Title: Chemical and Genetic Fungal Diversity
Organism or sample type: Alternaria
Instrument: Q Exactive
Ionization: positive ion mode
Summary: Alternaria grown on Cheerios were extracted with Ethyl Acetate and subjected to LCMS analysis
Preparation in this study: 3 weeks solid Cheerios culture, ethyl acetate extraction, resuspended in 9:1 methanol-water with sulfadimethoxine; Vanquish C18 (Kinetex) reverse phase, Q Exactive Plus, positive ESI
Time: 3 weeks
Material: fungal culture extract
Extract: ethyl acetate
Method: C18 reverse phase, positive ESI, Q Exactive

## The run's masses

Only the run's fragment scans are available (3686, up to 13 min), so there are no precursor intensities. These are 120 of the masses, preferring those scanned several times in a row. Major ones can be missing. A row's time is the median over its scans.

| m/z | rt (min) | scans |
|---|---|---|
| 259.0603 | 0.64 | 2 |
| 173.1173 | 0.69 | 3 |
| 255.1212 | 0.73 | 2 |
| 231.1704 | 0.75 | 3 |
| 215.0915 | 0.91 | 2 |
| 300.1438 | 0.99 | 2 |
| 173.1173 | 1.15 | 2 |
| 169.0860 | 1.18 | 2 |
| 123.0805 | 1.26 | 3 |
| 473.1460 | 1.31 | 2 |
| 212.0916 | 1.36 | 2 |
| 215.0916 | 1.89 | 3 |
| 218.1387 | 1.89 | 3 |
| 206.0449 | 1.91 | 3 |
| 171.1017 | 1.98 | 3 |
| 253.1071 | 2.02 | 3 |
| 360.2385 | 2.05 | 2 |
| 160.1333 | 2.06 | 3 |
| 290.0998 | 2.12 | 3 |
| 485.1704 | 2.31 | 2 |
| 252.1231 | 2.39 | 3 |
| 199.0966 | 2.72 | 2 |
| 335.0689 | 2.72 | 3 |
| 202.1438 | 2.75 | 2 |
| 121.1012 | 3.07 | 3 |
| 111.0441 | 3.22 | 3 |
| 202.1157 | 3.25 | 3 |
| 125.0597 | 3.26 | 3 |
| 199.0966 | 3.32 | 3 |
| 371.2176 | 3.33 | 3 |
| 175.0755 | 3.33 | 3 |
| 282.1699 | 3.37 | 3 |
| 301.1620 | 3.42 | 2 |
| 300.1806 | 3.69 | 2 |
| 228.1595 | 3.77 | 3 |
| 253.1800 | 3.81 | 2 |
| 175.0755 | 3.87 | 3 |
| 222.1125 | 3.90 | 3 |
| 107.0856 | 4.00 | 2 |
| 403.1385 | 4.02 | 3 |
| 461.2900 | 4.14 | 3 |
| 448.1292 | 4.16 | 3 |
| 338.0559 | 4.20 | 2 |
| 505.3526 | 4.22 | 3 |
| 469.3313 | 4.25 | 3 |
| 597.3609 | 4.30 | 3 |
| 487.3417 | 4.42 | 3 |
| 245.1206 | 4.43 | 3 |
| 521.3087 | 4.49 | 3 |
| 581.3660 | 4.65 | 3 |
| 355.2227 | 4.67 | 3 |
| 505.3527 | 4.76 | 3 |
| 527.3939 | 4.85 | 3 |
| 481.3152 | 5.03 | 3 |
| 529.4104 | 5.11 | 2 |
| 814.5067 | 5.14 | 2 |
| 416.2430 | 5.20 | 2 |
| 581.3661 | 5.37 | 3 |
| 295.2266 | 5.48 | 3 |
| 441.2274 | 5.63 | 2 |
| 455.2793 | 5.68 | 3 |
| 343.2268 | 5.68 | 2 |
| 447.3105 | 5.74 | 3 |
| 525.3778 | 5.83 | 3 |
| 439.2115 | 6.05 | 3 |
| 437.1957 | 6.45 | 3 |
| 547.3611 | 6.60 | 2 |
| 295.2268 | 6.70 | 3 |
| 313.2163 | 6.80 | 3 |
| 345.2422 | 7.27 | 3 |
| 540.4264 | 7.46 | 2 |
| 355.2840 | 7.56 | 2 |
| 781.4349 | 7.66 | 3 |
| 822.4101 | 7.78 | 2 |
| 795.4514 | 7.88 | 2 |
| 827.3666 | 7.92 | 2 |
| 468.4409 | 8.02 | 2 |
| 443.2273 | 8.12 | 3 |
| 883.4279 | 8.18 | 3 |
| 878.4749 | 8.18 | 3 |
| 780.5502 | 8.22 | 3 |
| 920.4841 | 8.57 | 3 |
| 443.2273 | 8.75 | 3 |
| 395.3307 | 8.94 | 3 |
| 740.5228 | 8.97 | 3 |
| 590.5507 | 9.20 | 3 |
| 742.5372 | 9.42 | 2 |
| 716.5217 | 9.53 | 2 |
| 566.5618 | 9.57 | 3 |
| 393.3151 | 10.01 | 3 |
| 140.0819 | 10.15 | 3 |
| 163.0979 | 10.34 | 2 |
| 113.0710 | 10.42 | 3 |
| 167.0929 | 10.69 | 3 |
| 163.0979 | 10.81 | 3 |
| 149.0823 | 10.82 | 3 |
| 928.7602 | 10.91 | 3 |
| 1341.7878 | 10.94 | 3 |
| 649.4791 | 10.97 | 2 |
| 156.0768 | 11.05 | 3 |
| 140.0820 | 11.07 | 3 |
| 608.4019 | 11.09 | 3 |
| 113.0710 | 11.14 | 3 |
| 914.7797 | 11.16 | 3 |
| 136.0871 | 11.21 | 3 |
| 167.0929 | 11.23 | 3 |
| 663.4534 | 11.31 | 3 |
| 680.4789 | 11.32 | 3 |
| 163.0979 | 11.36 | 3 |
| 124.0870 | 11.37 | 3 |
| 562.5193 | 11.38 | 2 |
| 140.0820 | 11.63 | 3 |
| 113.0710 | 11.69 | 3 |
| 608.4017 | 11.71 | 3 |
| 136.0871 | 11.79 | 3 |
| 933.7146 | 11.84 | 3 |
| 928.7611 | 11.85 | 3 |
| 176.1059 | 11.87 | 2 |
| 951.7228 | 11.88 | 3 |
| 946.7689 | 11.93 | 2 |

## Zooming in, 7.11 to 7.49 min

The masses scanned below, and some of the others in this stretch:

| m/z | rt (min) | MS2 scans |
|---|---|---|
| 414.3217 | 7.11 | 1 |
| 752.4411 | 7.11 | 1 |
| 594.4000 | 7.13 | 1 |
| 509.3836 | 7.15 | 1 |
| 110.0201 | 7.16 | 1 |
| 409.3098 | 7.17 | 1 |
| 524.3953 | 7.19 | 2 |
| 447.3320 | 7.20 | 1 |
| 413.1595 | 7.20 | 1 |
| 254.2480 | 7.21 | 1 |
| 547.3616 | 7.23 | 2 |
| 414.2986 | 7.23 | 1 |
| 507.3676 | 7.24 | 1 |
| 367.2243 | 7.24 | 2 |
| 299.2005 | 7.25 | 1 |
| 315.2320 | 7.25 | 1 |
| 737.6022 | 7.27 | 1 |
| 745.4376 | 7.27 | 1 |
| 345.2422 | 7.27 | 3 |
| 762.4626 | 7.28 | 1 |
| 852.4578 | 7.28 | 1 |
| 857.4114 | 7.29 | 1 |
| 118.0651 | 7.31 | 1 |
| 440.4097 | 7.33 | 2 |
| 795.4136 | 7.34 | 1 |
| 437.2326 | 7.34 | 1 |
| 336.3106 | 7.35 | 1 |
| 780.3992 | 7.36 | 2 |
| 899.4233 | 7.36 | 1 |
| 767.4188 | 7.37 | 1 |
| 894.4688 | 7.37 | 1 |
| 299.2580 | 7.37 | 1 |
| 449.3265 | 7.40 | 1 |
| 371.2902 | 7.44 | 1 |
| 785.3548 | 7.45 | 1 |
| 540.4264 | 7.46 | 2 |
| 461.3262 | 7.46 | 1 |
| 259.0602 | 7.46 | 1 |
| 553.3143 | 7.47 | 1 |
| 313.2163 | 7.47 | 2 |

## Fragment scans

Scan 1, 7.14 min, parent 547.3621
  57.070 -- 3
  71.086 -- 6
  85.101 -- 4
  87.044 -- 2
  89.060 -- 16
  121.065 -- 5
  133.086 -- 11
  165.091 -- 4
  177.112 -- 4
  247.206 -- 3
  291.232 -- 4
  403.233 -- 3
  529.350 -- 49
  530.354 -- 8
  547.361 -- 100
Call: Tentative composition C30H52NaO7+.
Peaks:
- 57.070 = C4H9+
- 71.086 = C5H11+
- 85.101 = C6H13+
- 87.044 = C4H7O2+
- 121.065 = C8H9O+
- 165.091 = C10H13O2+
- 247.206 = C17H27O+
- 291.232 = C19H31O2+
- 529.350 = C30H50NaO6+ loss of H2O
- 547.361 = C30H52NaO7+ (precursor)

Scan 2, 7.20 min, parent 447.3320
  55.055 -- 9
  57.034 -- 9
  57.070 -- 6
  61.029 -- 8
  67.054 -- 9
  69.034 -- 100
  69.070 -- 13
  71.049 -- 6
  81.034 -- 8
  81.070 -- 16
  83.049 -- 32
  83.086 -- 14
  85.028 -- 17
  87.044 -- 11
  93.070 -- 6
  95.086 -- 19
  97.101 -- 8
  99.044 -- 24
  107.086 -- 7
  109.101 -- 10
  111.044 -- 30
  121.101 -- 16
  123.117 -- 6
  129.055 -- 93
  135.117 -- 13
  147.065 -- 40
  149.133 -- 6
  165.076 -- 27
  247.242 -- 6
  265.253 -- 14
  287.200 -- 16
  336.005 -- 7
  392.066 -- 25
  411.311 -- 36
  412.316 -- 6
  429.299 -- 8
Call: Ion C24H47O7+, likely [M+H]+ of C24H46O7; structure open. Likely class: Fatty Acyls.
Peaks:
- 55.055 = C4H7+
- 57.034 = C3H5O+
- 57.070 = C4H9+
- 61.029 = C2H5O2+
- 67.054 = C5H7+
- 69.034 = C4H5O+
- 69.070 = C5H9+
- 71.049 = C4H7O+
- 81.034 = C5H5O+
- 81.070 = C6H9+
- 83.049 = C5H7O+
- 83.086 = C6H11+
- 85.028 = C4H5O2+
- 87.044 = C4H7O2+
- 93.070 = C7H9+
- 95.086 = C7H11+
- 97.101 = C7H13+
- 99.044 = C5H7O2+
- 107.086 = C8H11+
- 109.101 = C8H13+
- 111.044 = C6H7O2+
- 123.117 = C9H15+
- 129.055 = C6H9O3+
- 135.117 = C10H15+
- 147.065 = C6H11O4+
- 149.133 = C11H17+
- 165.076 = C6H13O5+
- 265.253 = C18H33O+
- 411.311 = C24H43O5+ loss of 2 H2O

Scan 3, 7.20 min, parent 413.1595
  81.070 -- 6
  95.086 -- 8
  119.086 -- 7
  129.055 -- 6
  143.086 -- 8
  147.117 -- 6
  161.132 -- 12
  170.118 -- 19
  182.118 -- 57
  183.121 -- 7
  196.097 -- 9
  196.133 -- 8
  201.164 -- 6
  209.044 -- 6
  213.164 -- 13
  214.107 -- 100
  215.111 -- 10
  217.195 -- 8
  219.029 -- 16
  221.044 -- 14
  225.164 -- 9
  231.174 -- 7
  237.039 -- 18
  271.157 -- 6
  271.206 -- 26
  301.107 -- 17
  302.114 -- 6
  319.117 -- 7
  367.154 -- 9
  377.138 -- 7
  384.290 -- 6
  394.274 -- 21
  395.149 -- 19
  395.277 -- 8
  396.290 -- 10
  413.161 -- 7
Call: The ion is C23H25O7+. A better scan would help confirm this. Some main peaks are unassigned, so the spectrum may be mixed.

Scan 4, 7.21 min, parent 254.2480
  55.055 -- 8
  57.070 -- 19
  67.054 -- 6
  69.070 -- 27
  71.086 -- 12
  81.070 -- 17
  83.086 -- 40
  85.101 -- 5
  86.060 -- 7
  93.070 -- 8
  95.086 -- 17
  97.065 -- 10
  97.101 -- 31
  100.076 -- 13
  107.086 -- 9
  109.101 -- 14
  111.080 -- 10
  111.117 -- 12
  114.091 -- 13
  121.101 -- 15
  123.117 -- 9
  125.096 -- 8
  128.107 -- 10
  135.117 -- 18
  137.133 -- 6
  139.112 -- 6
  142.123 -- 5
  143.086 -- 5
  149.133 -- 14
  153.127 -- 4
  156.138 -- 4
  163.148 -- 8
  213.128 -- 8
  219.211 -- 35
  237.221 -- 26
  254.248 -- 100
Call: Ion C16H32NO+, likely [M+H]+ of C16H31NO; structure open. Likely class: Fatty Acyls.
Peaks:
- 55.055 = C4H7+
- 57.070 = C4H9+
- 67.054 = C5H7+
- 69.070 = C5H9+
- 71.086 = C5H11+
- 81.070 = C6H9+
- 83.086 = C6H11+
- 85.101 = C6H13+
- 86.060 = C4H8NO+
- 93.070 = C7H9+
- 95.086 = C7H11+
- 97.065 = C6H9O+
- 97.101 = C7H13+
- 100.076 = C5H10NO+
- 107.086 = C8H11+
- 109.101 = C8H13+
- 111.080 = C7H11O+
- 111.117 = C8H15+
- 114.091 = C6H12NO+
- 123.117 = C9H15+
- 125.096 = C8H13O+
- 128.107 = C7H14NO+
- 135.117 = C10H15+
- 137.133 = C10H17+
- 139.112 = C9H15O+
- 142.123 = C8H16NO+
- 153.127 = C10H17O+
- 156.138 = C9H18NO+ loss of C7H14
- 219.211 = C16H27+ loss of H2O + NH3
- 237.221 = C16H29O+ loss of NH3
- 254.248 = C16H32NO+ (precursor)

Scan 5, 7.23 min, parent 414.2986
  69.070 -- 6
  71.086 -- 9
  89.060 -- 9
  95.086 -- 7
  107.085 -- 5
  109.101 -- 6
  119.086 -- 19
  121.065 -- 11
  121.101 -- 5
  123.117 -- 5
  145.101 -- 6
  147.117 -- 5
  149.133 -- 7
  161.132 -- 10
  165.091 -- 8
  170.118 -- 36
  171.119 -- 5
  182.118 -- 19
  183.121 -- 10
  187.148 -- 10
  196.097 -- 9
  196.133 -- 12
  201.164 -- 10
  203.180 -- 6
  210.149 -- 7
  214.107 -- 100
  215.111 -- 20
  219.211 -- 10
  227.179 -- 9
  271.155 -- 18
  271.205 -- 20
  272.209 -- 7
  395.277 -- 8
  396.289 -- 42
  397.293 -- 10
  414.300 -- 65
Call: Ion C26H40NO3+, likely [M+H]+ of C26H39NO3; structure open.
Peaks:
- 69.070 = C5H9+
- 71.086 = C5H11+
- 95.086 = C7H11+
- 107.085 = C8H11+
- 109.101 = C8H13+
- 119.086 = C9H11+
- 121.065 = C8H9O+
- 123.117 = C9H15+
- 145.101 = C11H13+
- 147.117 = C11H15+
- 149.133 = C11H17+
- 161.132 = C12H17+
- 165.091 = C10H13O2+
- 170.118 = C9H16NO2+
- 182.118 = C10H16NO2+
- 187.148 = C14H19+
- 196.097 = C10H14NO3+
- 196.133 = C11H18NO2+
- 201.164 = C15H21+
- 203.180 = C15H23+
- 210.149 = C12H20NO2+
- 219.211 = C16H27+
- 227.179 = C17H23+
- 271.205 = C19H27O+
- 396.289 = C26H38NO2+ loss of H2O
- 414.300 = C26H40NO3+ (precursor)
Structure candidates for C26H39NO3 [M+H]+, most likely first:
- CC=C(C)C1C=CC2CC(C)CC(C)C2C1C(O)=C1C(=O)C(C(C)CC)N(C)C1=O 28%
- Trichobotrysin E, CC=C(C)C1C(C)=CC2CCCC(C)C2C1C(O)=C1C(=O)C(C(C)CC)N(C)C1=O 17%
- not listed 55%

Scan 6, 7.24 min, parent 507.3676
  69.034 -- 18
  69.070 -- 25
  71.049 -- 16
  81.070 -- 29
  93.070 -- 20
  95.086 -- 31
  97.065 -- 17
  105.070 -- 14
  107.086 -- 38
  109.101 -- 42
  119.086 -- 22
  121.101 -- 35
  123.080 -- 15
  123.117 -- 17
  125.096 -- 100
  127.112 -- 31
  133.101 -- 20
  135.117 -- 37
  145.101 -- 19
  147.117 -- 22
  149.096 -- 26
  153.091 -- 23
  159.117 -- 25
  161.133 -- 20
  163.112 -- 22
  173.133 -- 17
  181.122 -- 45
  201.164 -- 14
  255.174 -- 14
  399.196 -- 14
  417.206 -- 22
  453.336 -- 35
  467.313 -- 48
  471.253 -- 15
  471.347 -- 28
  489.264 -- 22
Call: Ion C30H51O6+, likely [M+H]+ of C30H50O6; structure open.
Peaks:
- 69.034 = C4H5O+
- 69.070 = C5H9+
- 71.049 = C4H7O+
- 81.070 = C6H9+
- 93.070 = C7H9+
- 95.086 = C7H11+
- 97.065 = C6H9O+
- 105.070 = C8H9+
- 107.086 = C8H11+
- 109.101 = C8H13+
- 119.086 = C9H11+
- 123.080 = C8H11O+
- 123.117 = C9H15+
- 125.096 = C8H13O+
- 127.112 = C8H15O+
- 133.101 = C10H13+
- 135.117 = C10H15+
- 145.101 = C11H13+
- 147.117 = C11H15+
- 149.096 = C10H13O+
- 153.091 = C9H13O2+
- 159.117 = C12H15+
- 161.133 = C12H17+
- 163.112 = C11H15O+
- 173.133 = C13H17+
- 181.122 = C11H17O2+
- 201.164 = C15H21+
- 255.174 = C18H23O+
- 453.336 = C30H45O3+ loss of 3 H2O
- 471.347 = C30H47O4+ loss of 2 H2O

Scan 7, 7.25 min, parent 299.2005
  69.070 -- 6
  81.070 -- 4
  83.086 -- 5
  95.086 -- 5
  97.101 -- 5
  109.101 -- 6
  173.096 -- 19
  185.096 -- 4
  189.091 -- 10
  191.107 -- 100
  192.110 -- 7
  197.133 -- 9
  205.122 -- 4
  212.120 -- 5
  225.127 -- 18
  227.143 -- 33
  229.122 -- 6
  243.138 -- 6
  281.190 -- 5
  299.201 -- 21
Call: The ion is C20H27O2+.
Peaks:
- 69.070 = C5H9+
- 81.070 = C6H9+
- 83.086 = C6H11+
- 95.086 = C7H11+
- 97.101 = C7H13+
- 109.101 = C8H13+
- 173.096 = C12H13O+
- 185.096 = C13H13O+
- 189.091 = C12H13O2+
- 191.107 = C12H15O2+
- 197.133 = C15H17+
- 205.122 = C13H17O2+ loss of C7H10
- 225.127 = C16H17O+ loss of C4H10O
- 227.143 = C16H19O+ loss of C4H8O
- 229.122 = C15H17O2+ loss of C5H10
- 243.138 = C16H19O2+ loss of C4H8
- 281.190 = C20H25O+ loss of H2O
- 299.201 = C20H27O2+ (precursor)

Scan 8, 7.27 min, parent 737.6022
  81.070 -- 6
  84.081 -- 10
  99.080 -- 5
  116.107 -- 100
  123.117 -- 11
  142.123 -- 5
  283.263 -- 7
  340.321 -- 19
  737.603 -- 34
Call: Fragments with one fitting formula: 142.123 C8H16NO+, 123.117 C9H15+, 116.107 C6H14NO+, 84.081 C5H10N+, 81.070 C6H9+. Ranked ion formulas (unconfirmed): C43H81N2O7+, score 0.14.

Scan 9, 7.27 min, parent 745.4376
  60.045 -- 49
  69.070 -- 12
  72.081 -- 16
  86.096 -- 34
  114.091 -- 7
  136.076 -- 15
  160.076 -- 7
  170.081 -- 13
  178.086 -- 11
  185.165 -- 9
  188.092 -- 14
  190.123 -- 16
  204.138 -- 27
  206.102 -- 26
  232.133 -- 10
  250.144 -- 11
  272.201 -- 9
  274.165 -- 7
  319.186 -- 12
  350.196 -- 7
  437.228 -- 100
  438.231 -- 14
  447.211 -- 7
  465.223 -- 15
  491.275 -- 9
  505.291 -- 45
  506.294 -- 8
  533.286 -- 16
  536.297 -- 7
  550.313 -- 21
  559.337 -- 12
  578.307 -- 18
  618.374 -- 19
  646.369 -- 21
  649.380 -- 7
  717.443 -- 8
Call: Ion C39H61N4O10+, likely [M+H]+ of C39H60N4O10; structure open. Likely class: Peptidomimetics.
Peaks:
- 60.045 = C2H6NO+
- 69.070 = C5H9+
- 72.081 = C4H10N+
- 86.096 = C5H12N+
- 114.091 = C6H12NO+
- 136.076 = C8H10NO+
- 160.076 = C10H10NO+
- 170.081 = C8H12NO3+
- 178.086 = C10H12NO2+
- 185.165 = C10H21N2O+
- 188.092 = C8H14NO4+
- 190.123 = C12H16NO+
- 204.138 = C13H18NO+
- 206.102 = C8H16NO5+
- 232.133 = C14H18NO2+
- 250.144 = C14H20NO3+
- 272.201 = C18H26NO+
- 274.165 = C13H24NO5+
- 319.186 = C14H27N2O6+
- 350.196 = C19H28NO5+
- 437.228 = C22H33N2O7+
- 465.223 = C23H33N2O8+
- 491.275 = C26H39N2O7+
- 505.291 = C27H41N2O7+
- 533.286 = C28H41N2O8+
- 536.297 = C27H42N3O8+
- 550.313 = C28H44N3O8+
- 559.337 = C31H47N2O7+
- 578.307 = C29H44N3O9+
- 618.374 = C33H52N3O8+
- 646.369 = C34H52N3O9+ loss of C5H9NO
- 649.380 = C33H53N4O9+ loss of C6H8O
- 717.443 = C38H61N4O9+ loss of CO

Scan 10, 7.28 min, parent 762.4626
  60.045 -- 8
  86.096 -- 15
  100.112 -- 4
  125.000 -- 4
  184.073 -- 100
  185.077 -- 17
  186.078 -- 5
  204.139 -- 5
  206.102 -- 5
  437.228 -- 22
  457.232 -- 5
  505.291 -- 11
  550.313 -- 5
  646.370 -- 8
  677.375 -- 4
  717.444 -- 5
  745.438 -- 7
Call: Comes out with scan 9, and the two masses fit one molecule, C39H60N4O10, as [M+H]+ there and [M+NH4]+ here. From this scan alone: Fragments with one fitting formula: 86.096 C5H12N+, 60.045 C2H6NO+.

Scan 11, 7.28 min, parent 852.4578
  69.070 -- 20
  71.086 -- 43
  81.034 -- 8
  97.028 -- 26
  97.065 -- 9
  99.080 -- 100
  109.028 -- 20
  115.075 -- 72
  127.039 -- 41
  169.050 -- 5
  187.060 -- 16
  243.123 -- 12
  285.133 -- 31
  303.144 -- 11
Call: Tentative composition C40H70NO18+. Another ion of the same compound would help confirm this.
Peaks:
- 69.070 = C5H9+
- 71.086 = C5H11+
- 81.034 = C5H5O+
- 97.028 = C5H5O2+
- 97.065 = C6H9O+
- 99.080 = C6H11O+
- 109.028 = C6H5O2+
- 115.075 = C6H11O2+
- 127.039 = C6H7O3+
- 169.050 = C8H9O4+
- 187.060 = C8H11O5+
- 243.123 = C12H19O5+
- 285.133 = C14H21O6+
- 303.144 = C14H23O7+

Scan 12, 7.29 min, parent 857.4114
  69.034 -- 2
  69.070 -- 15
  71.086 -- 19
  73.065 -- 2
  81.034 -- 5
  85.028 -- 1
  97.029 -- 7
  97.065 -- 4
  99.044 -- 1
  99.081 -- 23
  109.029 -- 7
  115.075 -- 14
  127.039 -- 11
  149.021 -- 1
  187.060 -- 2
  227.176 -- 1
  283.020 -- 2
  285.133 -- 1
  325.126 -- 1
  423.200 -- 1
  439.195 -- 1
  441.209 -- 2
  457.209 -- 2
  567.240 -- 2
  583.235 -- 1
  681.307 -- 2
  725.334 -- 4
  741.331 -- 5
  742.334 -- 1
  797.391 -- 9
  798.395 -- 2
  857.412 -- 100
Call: Tentative composition C40H66NaO18+. Another ion of the same compound would help confirm this.
Peaks:
- 69.034 = C4H5O+
- 69.070 = C5H9+
- 71.086 = C5H11+
- 73.065 = C4H9O+
- 81.034 = C5H5O+
- 85.028 = C4H5O2+
- 97.029 = C5H5O2+
- 97.065 = C6H9O+
- 99.044 = C5H7O2+
- 99.081 = C6H11O+
- 109.029 = C6H5O2+
- 115.075 = C6H11O2+
- 127.039 = C6H7O3+
- 149.021 = C6H6NaO3+
- 187.060 = C8H11O5+
- 285.133 = C14H21O6+
- 325.126 = C14H22NaO7+
- 423.200 = C20H32NaO8+
- 439.195 = C20H32NaO9+
- 441.209 = C20H34NaO9+
- 567.240 = C26H40NaO12+
- 583.235 = C26H40NaO13+
- 725.334 = C34H54NaO15+
- 741.331 = C34H54NaO16+
- 797.391 = C38H62NaO16+ loss of C2H4O2
- 857.412 = C40H66NaO18+ (precursor)

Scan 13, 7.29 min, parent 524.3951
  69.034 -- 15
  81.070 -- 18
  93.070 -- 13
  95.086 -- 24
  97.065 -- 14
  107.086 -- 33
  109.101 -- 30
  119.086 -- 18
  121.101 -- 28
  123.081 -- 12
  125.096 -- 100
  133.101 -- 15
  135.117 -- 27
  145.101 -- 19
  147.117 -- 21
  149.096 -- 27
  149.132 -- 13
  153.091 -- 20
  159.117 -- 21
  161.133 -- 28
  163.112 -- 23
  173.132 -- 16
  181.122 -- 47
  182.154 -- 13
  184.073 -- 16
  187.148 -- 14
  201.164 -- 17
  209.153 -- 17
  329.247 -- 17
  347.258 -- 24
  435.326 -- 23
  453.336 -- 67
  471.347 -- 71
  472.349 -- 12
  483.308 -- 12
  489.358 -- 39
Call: The ion is C30H54NO6+.
Peaks:
- 69.034 = C4H5O+
- 81.070 = C6H9+
- 93.070 = C7H9+
- 95.086 = C7H11+
- 97.065 = C6H9O+
- 107.086 = C8H11+
- 109.101 = C8H13+
- 119.086 = C9H11+
- 123.081 = C8H11O+
- 125.096 = C8H13O+
- 133.101 = C10H13+
- 135.117 = C10H15+
- 145.101 = C11H13+
- 147.117 = C11H15+
- 149.096 = C10H13O+
- 149.132 = C11H17+
- 153.091 = C9H13O2+
- 159.117 = C12H15+
- 161.133 = C12H17+
- 163.112 = C11H15O+
- 173.132 = C13H17+
- 181.122 = C11H17O2+
- 182.154 = C11H20NO+
- 187.148 = C14H19+
- 201.164 = C15H21+
- 209.153 = C13H21O2+
- 347.258 = C22H35O3+
- 435.326 = C30H43O2+
- 453.336 = C30H45O3+
- 471.347 = C30H47O4+ loss of 2 H2O + NH3
- 489.358 = C30H49O5+ loss of H2O + NH3

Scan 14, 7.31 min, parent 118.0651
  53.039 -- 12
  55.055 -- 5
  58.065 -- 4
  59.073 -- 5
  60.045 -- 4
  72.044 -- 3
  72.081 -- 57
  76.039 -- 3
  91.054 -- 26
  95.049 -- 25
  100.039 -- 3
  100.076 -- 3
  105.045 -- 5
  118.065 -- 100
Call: Tentative composition C8H8N+.

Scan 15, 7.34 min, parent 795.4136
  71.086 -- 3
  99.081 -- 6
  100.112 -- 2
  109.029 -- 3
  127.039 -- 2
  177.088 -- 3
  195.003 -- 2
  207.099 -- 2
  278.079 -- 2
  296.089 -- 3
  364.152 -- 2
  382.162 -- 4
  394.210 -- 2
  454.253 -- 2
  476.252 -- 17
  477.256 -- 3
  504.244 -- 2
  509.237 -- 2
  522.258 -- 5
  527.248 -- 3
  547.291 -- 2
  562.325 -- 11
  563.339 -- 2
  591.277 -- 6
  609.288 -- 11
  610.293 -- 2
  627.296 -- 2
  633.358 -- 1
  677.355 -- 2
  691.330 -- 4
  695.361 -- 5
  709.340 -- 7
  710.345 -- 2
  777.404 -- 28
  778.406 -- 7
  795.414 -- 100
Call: Tentative composition C39H64NaO15+.
Peaks:
- 71.086 = C5H11+
- 99.081 = C6H11O+
- 109.029 = C6H5O2+
- 127.039 = C6H7O3+
- 177.088 = C9H14NaO2+
- 207.099 = C10H16NaO3+
- 296.089 = C14H16O7+•
- 382.162 = C19H26O8+•
- 527.248 = C26H39O11+
- 547.291 = C30H43O9+
- 563.339 = C26H52NaO11+
- 591.277 = C29H44NaO11+
- 609.288 = C29H46NaO12+
- 677.355 = C36H53O12+
- 691.330 = C34H52NaO13+
- 695.361 = C34H56NaO13+
- 709.340 = C34H54NaO14+ loss of C5H10O
- 777.404 = C39H62NaO14+ loss of H2O
- 795.414 = C39H64NaO15+ (precursor)

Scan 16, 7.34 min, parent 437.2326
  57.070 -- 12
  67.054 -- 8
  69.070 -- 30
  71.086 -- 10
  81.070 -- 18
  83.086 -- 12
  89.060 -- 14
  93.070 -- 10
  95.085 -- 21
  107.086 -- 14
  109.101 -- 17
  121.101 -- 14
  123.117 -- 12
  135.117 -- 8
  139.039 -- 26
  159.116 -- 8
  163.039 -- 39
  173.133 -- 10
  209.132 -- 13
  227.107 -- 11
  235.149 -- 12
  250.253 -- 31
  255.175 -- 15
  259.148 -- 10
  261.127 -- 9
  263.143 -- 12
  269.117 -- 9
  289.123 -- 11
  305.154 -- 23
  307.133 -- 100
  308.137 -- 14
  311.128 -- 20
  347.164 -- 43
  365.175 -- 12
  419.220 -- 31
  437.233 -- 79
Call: Tentative composition C27H33O5+. Another ion of the same compound would help confirm this.
Peaks:
- 57.070 = C4H9+
- 67.054 = C5H7+
- 69.070 = C5H9+
- 71.086 = C5H11+
- 81.070 = C6H9+
- 83.086 = C6H11+
- 93.070 = C7H9+
- 95.085 = C7H11+
- 107.086 = C8H11+
- 109.101 = C8H13+
- 123.117 = C9H15+
- 135.117 = C10H15+
- 139.039 = C7H7O3+
- 159.116 = C12H15+
- 163.039 = C9H7O3+
- 173.133 = C13H17+
- 209.132 = C16H17+
- 227.107 = C15H15O2+
- 235.149 = C18H19+
- 255.175 = C18H23O+
- 259.148 = C20H19+
- 261.127 = C19H17O+
- 263.143 = C19H19O+
- 269.117 = C17H17O3+
- 289.123 = C20H17O2+
- 305.154 = C21H21O2+
- 307.133 = C20H19O3+
- 311.128 = C19H19O4+
- 347.164 = C23H23O3+ loss of C4H10O2
- 365.175 = C23H25O4+ loss of C4H8O
- 437.233 = C27H33O5+ (precursor)

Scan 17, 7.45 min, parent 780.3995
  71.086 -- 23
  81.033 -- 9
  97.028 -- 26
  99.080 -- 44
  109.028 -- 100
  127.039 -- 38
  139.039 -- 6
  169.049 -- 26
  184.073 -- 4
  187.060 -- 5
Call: Tentative composition C36H62NO17+.
Peaks:
- 71.086 = C5H11+
- 81.033 = C5H5O+
- 97.028 = C5H5O2+
- 99.080 = C6H11O+
- 109.028 = C6H5O2+
- 127.039 = C6H7O3+
- 139.039 = C7H7O3+
- 169.049 = C8H9O4+
- 187.060 = C8H11O5+

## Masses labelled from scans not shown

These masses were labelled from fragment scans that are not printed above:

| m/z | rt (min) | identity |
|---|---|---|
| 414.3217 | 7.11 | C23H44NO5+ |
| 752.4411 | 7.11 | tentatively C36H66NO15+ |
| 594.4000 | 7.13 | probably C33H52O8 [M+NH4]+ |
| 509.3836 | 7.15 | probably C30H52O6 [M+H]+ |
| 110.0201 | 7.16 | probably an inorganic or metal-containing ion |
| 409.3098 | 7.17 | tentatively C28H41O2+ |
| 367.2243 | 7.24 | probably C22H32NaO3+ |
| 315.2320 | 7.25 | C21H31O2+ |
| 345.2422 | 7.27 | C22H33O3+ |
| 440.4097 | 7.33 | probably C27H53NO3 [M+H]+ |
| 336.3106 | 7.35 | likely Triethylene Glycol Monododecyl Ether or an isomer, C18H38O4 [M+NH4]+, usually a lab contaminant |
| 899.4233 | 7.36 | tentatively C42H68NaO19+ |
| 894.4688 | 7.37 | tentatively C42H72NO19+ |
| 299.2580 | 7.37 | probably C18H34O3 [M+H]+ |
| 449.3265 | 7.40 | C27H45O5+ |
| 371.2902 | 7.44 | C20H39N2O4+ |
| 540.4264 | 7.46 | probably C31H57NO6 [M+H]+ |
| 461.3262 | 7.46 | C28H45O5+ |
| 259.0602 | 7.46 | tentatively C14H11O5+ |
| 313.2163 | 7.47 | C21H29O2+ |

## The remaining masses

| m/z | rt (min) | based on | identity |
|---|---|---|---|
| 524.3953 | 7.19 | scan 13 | C30H54NO6+ |
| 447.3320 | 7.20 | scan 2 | probably C24H46O7 [M+H]+ |
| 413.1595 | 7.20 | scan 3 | probably C23H25O7+ (the spectrum may be mixed) |
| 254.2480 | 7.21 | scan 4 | probably C16H31NO [M+H]+ |
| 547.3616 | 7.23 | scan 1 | tentatively C30H52NaO7+ |
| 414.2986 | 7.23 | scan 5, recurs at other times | probably C26H39NO3 [M+H]+ (perhaps background, or a peak's tail) |
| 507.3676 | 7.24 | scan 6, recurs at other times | probably C30H50O6 [M+H]+ (perhaps background, or a peak's tail) |
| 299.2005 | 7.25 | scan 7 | C20H27O2+ |
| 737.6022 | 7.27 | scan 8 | not assigned |
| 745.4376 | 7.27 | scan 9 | probably C39H60N4O10 [M+H]+ |
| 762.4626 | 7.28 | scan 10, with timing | probably [M+NH4]+ of the molecule that gives 745.4376 (C39H60N4O10) |
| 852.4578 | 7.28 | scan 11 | tentatively C40H70NO18+ |
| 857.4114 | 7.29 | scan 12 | tentatively C40H66NaO18+ |
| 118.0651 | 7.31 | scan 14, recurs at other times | tentatively C8H8N+ (perhaps background, or a peak's tail) |
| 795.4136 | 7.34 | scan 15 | tentatively C39H64NaO15+ |
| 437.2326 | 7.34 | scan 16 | tentatively C27H33O5+ |
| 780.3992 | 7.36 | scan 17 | tentatively C36H62NO17+ |
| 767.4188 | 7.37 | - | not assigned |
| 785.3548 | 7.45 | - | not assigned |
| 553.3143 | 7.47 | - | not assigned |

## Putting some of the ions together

- At 7.27 min, 2 masses probably come from one molecule, C39H60N4O10: 745.4376 [M+H]+ and 762.4626 [M+NH4]+.